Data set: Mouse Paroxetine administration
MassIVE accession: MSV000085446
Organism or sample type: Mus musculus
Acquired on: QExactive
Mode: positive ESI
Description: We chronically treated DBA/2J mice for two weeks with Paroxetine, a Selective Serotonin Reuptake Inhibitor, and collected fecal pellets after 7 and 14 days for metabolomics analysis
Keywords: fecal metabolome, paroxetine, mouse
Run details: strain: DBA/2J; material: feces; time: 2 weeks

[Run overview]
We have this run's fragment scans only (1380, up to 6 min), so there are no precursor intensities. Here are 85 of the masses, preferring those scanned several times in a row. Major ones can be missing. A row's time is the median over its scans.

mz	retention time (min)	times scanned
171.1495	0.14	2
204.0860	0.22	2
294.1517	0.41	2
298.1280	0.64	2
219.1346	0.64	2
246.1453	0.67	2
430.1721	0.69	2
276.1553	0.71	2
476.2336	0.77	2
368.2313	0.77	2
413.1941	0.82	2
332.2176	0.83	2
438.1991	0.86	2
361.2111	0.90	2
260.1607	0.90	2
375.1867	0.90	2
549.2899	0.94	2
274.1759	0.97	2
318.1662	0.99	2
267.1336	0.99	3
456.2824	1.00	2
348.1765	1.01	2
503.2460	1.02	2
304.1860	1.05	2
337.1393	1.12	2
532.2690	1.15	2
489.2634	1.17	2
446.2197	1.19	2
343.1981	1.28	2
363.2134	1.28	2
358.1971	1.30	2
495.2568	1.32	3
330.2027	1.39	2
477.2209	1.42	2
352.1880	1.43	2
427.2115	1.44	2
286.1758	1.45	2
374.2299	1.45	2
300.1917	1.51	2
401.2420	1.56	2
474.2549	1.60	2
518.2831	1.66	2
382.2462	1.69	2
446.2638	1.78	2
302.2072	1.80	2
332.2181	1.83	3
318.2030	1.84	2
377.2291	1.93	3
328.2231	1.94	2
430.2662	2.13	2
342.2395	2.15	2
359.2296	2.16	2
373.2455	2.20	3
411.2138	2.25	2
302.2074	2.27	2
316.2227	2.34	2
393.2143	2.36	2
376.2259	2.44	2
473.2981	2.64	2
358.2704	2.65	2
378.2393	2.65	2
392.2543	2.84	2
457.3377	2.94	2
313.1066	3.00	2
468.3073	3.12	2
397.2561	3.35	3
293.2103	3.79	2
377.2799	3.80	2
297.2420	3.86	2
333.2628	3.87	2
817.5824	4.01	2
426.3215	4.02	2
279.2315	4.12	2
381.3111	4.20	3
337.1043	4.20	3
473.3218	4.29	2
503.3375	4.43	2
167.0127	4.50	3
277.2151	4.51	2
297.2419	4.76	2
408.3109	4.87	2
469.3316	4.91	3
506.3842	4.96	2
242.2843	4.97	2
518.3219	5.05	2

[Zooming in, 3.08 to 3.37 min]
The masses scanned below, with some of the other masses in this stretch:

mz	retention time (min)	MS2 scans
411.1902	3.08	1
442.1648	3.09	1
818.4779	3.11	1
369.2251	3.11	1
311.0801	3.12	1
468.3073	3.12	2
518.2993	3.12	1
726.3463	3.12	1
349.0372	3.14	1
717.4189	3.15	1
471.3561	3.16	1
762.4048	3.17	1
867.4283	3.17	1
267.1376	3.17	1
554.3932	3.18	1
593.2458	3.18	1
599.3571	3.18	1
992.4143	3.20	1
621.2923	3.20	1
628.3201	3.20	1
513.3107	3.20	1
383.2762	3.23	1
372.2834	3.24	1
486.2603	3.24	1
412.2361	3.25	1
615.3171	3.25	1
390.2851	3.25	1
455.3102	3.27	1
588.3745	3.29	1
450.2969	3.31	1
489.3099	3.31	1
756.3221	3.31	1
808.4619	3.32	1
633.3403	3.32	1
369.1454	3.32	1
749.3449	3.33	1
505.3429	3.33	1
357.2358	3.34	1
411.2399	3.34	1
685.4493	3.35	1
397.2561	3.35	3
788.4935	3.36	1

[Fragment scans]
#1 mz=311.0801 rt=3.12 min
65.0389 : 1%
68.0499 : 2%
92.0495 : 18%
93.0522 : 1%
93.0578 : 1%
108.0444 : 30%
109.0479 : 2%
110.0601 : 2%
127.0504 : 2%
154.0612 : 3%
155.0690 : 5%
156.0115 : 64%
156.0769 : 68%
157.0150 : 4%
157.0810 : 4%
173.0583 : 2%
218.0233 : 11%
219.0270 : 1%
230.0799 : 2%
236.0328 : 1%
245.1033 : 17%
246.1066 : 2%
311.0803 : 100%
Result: Fragment formulas: 245.1033 C12H13N4O2+, 218.0233 C6H8N3O4S+, 156.0769 C6H10N3O2+, 156.0115 C6H6NO2S+, 108.0444 C6H6NO+, 92.0495 C6H6N+. [M+H]+ of Sulfadimethoxine (C12H14N4O4S); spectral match. COc1cc(NS(=O)(=O)c2ccc(N)cc2)nc(OC)n1 Alternative with the same formula: Sulfadoxine (COc1ncnc(NS(=O)(=O)c2ccc(N)cc2)c1OC).

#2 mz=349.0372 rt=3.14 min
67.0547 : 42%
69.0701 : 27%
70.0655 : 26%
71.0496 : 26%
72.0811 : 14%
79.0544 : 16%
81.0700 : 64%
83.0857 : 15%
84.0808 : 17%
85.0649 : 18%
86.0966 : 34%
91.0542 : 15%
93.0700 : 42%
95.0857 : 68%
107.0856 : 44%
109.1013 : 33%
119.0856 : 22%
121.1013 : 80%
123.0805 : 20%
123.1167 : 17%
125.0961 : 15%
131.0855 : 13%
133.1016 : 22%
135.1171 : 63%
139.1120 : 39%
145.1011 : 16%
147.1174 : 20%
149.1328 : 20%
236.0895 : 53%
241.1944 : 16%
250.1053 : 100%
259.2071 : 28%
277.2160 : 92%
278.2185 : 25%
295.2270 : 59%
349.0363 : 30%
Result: Comes out with scan 1, and together they fit one molecule, C12H14N4O4S, as [M+H]+ there and [M+K]+ here. Tentatively Sulfadimethoxine, COc1cc(NS(=O)(=O)c2ccc(N)cc2)nc(OC)n1 (C12H14N4O4S, [M+K]+). This ion alone may not settle the call. (p = 0.64)

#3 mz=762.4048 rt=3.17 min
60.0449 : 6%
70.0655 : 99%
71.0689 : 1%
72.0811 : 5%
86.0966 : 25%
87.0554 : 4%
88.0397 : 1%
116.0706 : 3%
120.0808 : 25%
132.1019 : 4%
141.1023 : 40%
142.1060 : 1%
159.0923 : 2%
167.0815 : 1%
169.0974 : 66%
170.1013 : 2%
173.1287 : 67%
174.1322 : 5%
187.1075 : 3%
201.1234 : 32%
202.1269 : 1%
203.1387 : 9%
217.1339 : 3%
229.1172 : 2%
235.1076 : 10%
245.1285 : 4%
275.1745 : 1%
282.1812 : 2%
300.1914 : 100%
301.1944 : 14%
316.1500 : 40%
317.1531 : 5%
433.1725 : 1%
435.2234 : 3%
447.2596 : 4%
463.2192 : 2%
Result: By mass alone: 86.0966 C5H12N+, 72.0811 C4H10N+, 70.0655 C4H8N+, 60.0449 C2H6NO+.

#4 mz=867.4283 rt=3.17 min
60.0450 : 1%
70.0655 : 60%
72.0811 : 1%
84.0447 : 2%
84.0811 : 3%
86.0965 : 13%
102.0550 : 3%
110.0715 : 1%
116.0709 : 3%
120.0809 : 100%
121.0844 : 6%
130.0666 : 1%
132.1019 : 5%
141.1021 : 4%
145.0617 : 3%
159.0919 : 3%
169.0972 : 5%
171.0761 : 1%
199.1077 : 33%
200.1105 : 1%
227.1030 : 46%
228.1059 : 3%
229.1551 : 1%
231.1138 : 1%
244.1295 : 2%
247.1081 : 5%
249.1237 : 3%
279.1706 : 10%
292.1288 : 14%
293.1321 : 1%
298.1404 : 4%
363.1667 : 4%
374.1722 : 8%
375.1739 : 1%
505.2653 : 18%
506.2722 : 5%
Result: Best ion formula, uncertain: C42H59N8O12+. (p = 0.57)

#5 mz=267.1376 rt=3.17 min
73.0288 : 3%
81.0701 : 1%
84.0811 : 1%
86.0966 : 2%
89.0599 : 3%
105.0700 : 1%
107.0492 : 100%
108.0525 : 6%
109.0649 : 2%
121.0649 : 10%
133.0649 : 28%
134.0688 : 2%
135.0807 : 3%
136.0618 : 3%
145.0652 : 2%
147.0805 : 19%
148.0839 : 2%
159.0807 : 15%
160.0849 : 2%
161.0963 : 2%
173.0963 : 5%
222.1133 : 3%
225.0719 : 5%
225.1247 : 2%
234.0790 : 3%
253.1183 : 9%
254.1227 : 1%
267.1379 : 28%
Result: Likely formula C18H18O2 ([M+H]+, ion C18H19O2+). (p = 0.78).
Structure candidates for C18H18O2 [M+H]+, most likely first:
  4b,5,6,10b,11,12-hexahydrochrysene-2,8-diol, Oc1ccc2c(c1)CCC1c3ccc(O)cc3CCC21: 0.08
  Oc1ccc2c(c1)CCC1(C2)Cc2ccc(O)cc2C1: 0.05
  Oc1ccc2c(c1)CC1(CC2)Cc2ccc(O)cc2C1: 0.04
  something else: 0.83

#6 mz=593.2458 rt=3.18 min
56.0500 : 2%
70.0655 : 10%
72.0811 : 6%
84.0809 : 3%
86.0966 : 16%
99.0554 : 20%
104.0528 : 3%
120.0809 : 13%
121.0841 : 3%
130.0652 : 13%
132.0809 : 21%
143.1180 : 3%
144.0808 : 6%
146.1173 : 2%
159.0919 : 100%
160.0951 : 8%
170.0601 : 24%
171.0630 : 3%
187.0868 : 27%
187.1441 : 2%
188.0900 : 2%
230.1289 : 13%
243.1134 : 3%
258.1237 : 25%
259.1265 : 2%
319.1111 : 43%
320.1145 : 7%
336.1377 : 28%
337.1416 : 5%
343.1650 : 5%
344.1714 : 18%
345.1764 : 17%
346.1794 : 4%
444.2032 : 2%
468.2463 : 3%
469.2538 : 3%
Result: By mass alone: 159.0919 C10H11N2+, 132.0809 C9H10N+, 130.0652 C9H8N+, 99.0554 C4H7N2O+, 86.0966 C5H12N+.

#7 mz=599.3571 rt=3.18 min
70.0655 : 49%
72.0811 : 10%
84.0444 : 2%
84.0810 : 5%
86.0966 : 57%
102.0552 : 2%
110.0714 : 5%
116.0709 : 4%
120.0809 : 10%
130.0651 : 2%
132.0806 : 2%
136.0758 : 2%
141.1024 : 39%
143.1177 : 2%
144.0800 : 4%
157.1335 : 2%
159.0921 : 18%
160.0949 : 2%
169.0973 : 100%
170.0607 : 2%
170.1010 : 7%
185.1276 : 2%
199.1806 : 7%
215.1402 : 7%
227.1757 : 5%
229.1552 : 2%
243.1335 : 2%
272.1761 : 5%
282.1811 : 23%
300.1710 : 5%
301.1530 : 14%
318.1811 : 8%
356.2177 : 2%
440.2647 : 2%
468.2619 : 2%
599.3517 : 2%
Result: [M+H]+ of C31H46N6O6; a weak lead is CCC(C)C(NC(=O)C(C)NC(=O)C1CCCN1C(=O)C(N)Cc1c[nH]c2ccccc12)C(=O)NC(CC(C)C)C(=O)O or something close to it. (p = 0.51)

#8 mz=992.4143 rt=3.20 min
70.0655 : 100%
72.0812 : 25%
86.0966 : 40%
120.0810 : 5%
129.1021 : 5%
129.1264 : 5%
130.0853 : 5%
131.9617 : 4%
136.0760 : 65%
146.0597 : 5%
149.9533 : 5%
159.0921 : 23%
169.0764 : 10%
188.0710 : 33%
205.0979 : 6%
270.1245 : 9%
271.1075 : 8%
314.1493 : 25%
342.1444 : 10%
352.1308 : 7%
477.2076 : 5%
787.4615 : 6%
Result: [M+H]+ of C50H57N9O13; probably Legumenin, CC(C)C1NC(=O)C2NC(=O)C(Cc3ccc(O)cc3)NC(=O)C3CCCN3C(=O)C3CC(Oc4ccc(cc4)CC(NC1=O)C(=O)NC(C(C)O)C(=O)NC(C(=O)O)Cc1cn2c2ccccc12)C(=O)N3 or a near isomer. (p = 0.90).
Structure candidates for C50H57N9O13 [M+H]+, most likely first:
  Legumenin, CC(C)C1NC(=O)C2NC(=O)C(Cc3ccc(O)cc3)NC(=O)C3CCCN3C(=O)C3CC(Oc4ccc(cc4)CC(NC1=O)C(=O)NC(C(C)O)C(=O)NC(C(=O)O)Cc1cn2c2ccccc12)C(=O)N3: 0.38
  something else: 0.62

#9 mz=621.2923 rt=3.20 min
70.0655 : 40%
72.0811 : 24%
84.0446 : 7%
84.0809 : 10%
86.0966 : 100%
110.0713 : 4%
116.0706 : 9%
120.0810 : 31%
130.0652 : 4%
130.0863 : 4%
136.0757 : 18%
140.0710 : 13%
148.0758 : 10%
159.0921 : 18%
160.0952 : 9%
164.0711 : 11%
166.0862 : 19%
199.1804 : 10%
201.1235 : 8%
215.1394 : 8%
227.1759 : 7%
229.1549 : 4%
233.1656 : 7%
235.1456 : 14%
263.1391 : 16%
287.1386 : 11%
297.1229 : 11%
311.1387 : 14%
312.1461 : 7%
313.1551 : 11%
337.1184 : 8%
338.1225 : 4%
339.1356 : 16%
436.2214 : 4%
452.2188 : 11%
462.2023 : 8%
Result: Candidate ion formulas, none certain: C36H40F3N2O4+ 0.39. By mass alone: 116.0706 C5H10NO2+, 86.0966 C5H12N+, 84.0809 C5H10N+, 72.0811 C4H10N+, 70.0655 C4H8N+.

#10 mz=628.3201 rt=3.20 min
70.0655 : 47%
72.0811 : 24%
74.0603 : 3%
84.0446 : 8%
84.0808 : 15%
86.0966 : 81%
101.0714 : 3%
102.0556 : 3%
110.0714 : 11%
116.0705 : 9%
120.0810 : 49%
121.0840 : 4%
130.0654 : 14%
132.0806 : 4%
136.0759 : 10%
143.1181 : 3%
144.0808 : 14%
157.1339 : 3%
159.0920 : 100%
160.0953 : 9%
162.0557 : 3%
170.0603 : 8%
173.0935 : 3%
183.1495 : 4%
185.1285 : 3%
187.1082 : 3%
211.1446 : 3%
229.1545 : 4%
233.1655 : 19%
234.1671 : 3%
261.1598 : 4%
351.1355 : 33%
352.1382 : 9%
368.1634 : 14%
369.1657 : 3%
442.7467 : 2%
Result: By mass alone: 159.0920 C10H11N2+, 86.0966 C5H12N+, 84.0808 C5H10N+, 72.0811 C4H10N+, 70.0655 C4H8N+.

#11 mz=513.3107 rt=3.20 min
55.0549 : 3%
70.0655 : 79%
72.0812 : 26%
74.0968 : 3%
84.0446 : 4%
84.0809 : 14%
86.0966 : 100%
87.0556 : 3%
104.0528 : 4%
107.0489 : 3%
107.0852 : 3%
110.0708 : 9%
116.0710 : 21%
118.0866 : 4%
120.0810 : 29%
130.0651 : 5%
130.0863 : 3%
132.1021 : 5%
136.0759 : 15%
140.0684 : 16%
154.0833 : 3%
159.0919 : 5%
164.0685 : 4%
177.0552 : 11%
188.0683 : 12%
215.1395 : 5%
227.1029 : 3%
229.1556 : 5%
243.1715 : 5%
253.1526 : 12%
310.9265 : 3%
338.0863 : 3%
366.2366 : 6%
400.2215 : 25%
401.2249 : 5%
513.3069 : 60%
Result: By mass alone: 116.0710 C5H10NO2+, 86.0966 C5H12N+, 84.0809 C5H10N+, 72.0812 C4H10N+, 70.0655 C4H8N+.

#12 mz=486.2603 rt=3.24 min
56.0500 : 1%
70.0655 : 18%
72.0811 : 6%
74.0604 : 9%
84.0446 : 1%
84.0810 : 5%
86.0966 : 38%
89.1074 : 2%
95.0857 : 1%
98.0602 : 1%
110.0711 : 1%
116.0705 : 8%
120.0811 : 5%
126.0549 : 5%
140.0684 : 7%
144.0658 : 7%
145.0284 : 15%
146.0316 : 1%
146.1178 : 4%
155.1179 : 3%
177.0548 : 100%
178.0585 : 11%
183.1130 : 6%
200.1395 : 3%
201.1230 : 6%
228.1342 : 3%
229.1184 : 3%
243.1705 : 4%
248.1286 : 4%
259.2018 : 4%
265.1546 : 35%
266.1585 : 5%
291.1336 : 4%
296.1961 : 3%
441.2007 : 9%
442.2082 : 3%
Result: Candidate ion formulas, none certain: C26H36N3O6+ 0.08. By mass alone: 144.0658 C6H10NO3+, 116.0705 C5H10NO2+, 86.0966 C5H12N+, 74.0604 C3H8NO+, 70.0655 C4H8N+.

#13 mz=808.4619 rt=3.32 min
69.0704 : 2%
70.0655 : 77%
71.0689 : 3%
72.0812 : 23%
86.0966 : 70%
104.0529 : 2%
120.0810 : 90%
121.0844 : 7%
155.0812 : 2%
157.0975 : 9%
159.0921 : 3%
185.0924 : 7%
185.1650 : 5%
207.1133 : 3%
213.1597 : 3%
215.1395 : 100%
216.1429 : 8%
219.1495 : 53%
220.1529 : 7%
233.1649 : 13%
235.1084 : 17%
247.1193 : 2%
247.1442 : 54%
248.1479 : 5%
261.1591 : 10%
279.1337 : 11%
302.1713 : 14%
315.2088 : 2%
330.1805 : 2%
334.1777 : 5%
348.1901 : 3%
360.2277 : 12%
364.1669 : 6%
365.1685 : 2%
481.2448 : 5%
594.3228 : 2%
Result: Fragments: 247.1442 C14H19N2O2+, 219.1495 C13H19N2O+, 215.1395 C10H19N2O3+, 86.0966 C5H12N+, 72.0812 C4H10N+, 70.0655 C4H8N+. Best ion formula, uncertain: C42H62N7O9+. (p = 0.59)

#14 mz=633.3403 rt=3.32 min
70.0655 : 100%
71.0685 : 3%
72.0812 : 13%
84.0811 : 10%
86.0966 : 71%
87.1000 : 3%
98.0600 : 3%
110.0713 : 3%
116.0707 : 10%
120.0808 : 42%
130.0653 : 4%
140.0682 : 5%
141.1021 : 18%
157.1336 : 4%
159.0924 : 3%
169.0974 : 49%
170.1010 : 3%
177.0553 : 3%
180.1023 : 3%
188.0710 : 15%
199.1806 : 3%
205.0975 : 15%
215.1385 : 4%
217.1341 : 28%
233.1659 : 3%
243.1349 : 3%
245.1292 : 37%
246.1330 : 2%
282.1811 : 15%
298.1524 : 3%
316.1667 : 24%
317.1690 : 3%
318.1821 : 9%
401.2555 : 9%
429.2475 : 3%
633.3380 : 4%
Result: By mass alone: 116.0707 C5H10NO2+, 86.0966 C5H12N+, 84.0811 C5H10N+, 72.0812 C4H10N+, 70.0655 C4H8N+.

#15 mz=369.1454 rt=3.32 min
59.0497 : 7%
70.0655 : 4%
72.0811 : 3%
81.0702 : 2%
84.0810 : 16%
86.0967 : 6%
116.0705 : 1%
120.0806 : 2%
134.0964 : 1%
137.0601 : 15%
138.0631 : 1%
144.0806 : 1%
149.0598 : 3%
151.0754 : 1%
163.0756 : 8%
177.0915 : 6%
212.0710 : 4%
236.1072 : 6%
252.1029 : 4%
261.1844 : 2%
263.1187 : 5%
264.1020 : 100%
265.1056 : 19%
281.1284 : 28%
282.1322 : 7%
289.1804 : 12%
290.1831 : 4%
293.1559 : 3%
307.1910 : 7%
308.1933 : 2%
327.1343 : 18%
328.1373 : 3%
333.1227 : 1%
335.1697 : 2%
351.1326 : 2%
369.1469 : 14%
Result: Likely formula C20H20N2O5 ([M+H]+, ion C20H21N2O5+). (p = 0.74).
Structure candidates for C20H20N2O5 [M+H]+, most likely first:
  CC(=O)NC(CCCCN1C(=O)c2cccc3cccc(c23)C1=O)C(=O)O (in silico): 0.15
  something else: 0.85

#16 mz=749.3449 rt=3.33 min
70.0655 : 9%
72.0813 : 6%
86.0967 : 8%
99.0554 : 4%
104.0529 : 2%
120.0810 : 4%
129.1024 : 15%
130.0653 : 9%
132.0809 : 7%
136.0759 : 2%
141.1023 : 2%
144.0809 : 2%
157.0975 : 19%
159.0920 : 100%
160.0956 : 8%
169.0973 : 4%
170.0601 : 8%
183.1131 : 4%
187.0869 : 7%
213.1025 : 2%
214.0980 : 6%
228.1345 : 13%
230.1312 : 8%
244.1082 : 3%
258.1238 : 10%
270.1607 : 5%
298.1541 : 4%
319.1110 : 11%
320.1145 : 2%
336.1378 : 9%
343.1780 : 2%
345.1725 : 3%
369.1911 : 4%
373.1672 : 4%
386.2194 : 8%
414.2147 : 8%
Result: Fragment formulas: 159.0920 C10H11N2+, 157.0975 C7H13N2O2+, 129.1024 C6H13N2O+. [M+H]+ of C37H48N8O7S; a weak lead is CSCCC(NC(=O)C(Cc1c[nH]c2ccccc12)NC(=O)C(Cc1c[nH]c2ccccc12)NC(=O)C(C)NC(=O)C(NC(=O)CN)C(C)C)C(=O)O or something close to it. (p = 0.52).
Structure candidates for C37H48N8O7S [M+H]+, most likely first:
  CSCCC(NC(=O)C(Cc1c[nH]c2ccccc12)NC(=O)C(Cc1c[nH]c2ccccc12)NC(=O)C(C)NC(=O)C(NC(=O)CN)C(C)C)C(=O)O: 0.25
  something else: 0.75

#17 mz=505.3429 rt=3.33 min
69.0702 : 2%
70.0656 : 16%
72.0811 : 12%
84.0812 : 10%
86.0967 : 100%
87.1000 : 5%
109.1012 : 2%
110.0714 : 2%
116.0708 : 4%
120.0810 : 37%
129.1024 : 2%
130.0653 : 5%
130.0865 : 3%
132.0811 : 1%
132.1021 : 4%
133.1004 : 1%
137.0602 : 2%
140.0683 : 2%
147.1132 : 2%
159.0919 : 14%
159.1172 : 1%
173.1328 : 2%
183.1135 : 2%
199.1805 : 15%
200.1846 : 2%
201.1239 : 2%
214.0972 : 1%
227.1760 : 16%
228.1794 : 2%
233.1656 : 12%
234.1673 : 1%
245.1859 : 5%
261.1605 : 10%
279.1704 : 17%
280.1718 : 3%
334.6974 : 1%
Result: [M+H]+ of C27H44N4O5; a weak lead is CC(C)CC(N)C(=O)NC(CC(C)C)C(=O)NC(CC(C)C)C(=O)NC(Cc1ccccc1)C(=O)O or something close to it. (p = 0.52). Likely class: Polypeptides.
Structure candidates for C27H44N4O5 [M+H]+, most likely first:
  CC(C)CC(N)C(=O)NC(CC(C)C)C(=O)NC(CC(C)C)C(=O)NC(Cc1ccccc1)C(=O)O: 0.15
  CCC(C)C(N)C(=O)NC(C(=O)NC(C(=O)NC(Cc1ccccc1)C(=O)O)C(C)CC)C(C)CC: 0.06
  something else: 0.79

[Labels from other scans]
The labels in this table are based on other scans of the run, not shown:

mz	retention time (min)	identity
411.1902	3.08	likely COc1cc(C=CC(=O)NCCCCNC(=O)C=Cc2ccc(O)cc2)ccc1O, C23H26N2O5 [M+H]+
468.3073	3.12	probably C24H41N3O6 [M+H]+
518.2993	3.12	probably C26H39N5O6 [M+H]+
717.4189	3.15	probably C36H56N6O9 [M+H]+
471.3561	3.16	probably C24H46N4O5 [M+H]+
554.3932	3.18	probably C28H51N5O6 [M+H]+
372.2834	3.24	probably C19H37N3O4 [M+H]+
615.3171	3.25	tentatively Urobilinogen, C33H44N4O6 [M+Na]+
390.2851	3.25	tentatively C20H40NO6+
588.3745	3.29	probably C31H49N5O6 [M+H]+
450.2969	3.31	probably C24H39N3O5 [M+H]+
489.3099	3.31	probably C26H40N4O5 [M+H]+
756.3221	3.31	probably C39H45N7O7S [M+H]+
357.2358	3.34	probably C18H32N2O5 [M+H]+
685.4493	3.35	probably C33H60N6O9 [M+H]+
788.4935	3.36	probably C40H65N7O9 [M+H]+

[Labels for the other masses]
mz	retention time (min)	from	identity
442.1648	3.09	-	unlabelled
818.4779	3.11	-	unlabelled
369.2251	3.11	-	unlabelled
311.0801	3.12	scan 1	putatively Sulfadimethoxine or an isomer, C12H14N4O4S [M+H]+, often an added standard
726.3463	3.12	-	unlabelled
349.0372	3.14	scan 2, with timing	probably [M+K]+ of the molecule that gives 311.0801 (putatively Sulfadimethoxine or an isomer), often an added standard
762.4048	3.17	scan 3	unlabelled
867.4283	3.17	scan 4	tentatively C42H59N8O12+
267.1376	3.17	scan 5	probably C18H18O2 [M+H]+
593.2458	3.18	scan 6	unlabelled
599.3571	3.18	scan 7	tentatively CCC(C)C(NC(=O)C(C)NC(=O)C1CCCN1C(=O)C(N)Cc1c[nH]c2ccccc12)C(=O)NC(CC(C)C)C(=O)O or an isomer, C31H46N6O6 [M+H]+
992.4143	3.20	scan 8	likely Legumenin or an isomer, C50H57N9O13 [M+H]+
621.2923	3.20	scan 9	unlabelled
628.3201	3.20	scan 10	unlabelled
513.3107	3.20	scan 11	unlabelled
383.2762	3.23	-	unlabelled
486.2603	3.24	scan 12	unlabelled
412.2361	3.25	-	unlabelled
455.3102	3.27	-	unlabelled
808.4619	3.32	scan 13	tentatively C42H62N7O9+
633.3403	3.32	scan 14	unlabelled
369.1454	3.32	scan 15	probably C20H20N2O5 [M+H]+
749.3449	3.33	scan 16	tentatively CSCCC(NC(=O)C(Cc1c[nH]c2ccccc12)NC(=O)C(Cc1c[nH]c2ccccc12)NC(=O)C(C)NC(=O)C(NC(=O)CN)C(C)C)C(=O)O or an isomer, C37H48N8O7S [M+H]+
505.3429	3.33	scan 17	tentatively CC(C)CC(N)C(=O)NC(CC(C)C)C(=O)NC(CC(C)C)C(=O)NC(Cc1ccccc1)C(=O)O or an isomer, C27H44N4O5 [M+H]+
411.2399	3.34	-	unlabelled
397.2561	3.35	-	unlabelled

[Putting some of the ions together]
- At 3.12 min, 2 masses probably come from one molecule, putatively Sulfadimethoxine or an isomer (C12H14N4O4S), often an added standard: 311.0801 [M+H]+ and 349.0372 [M+K]+.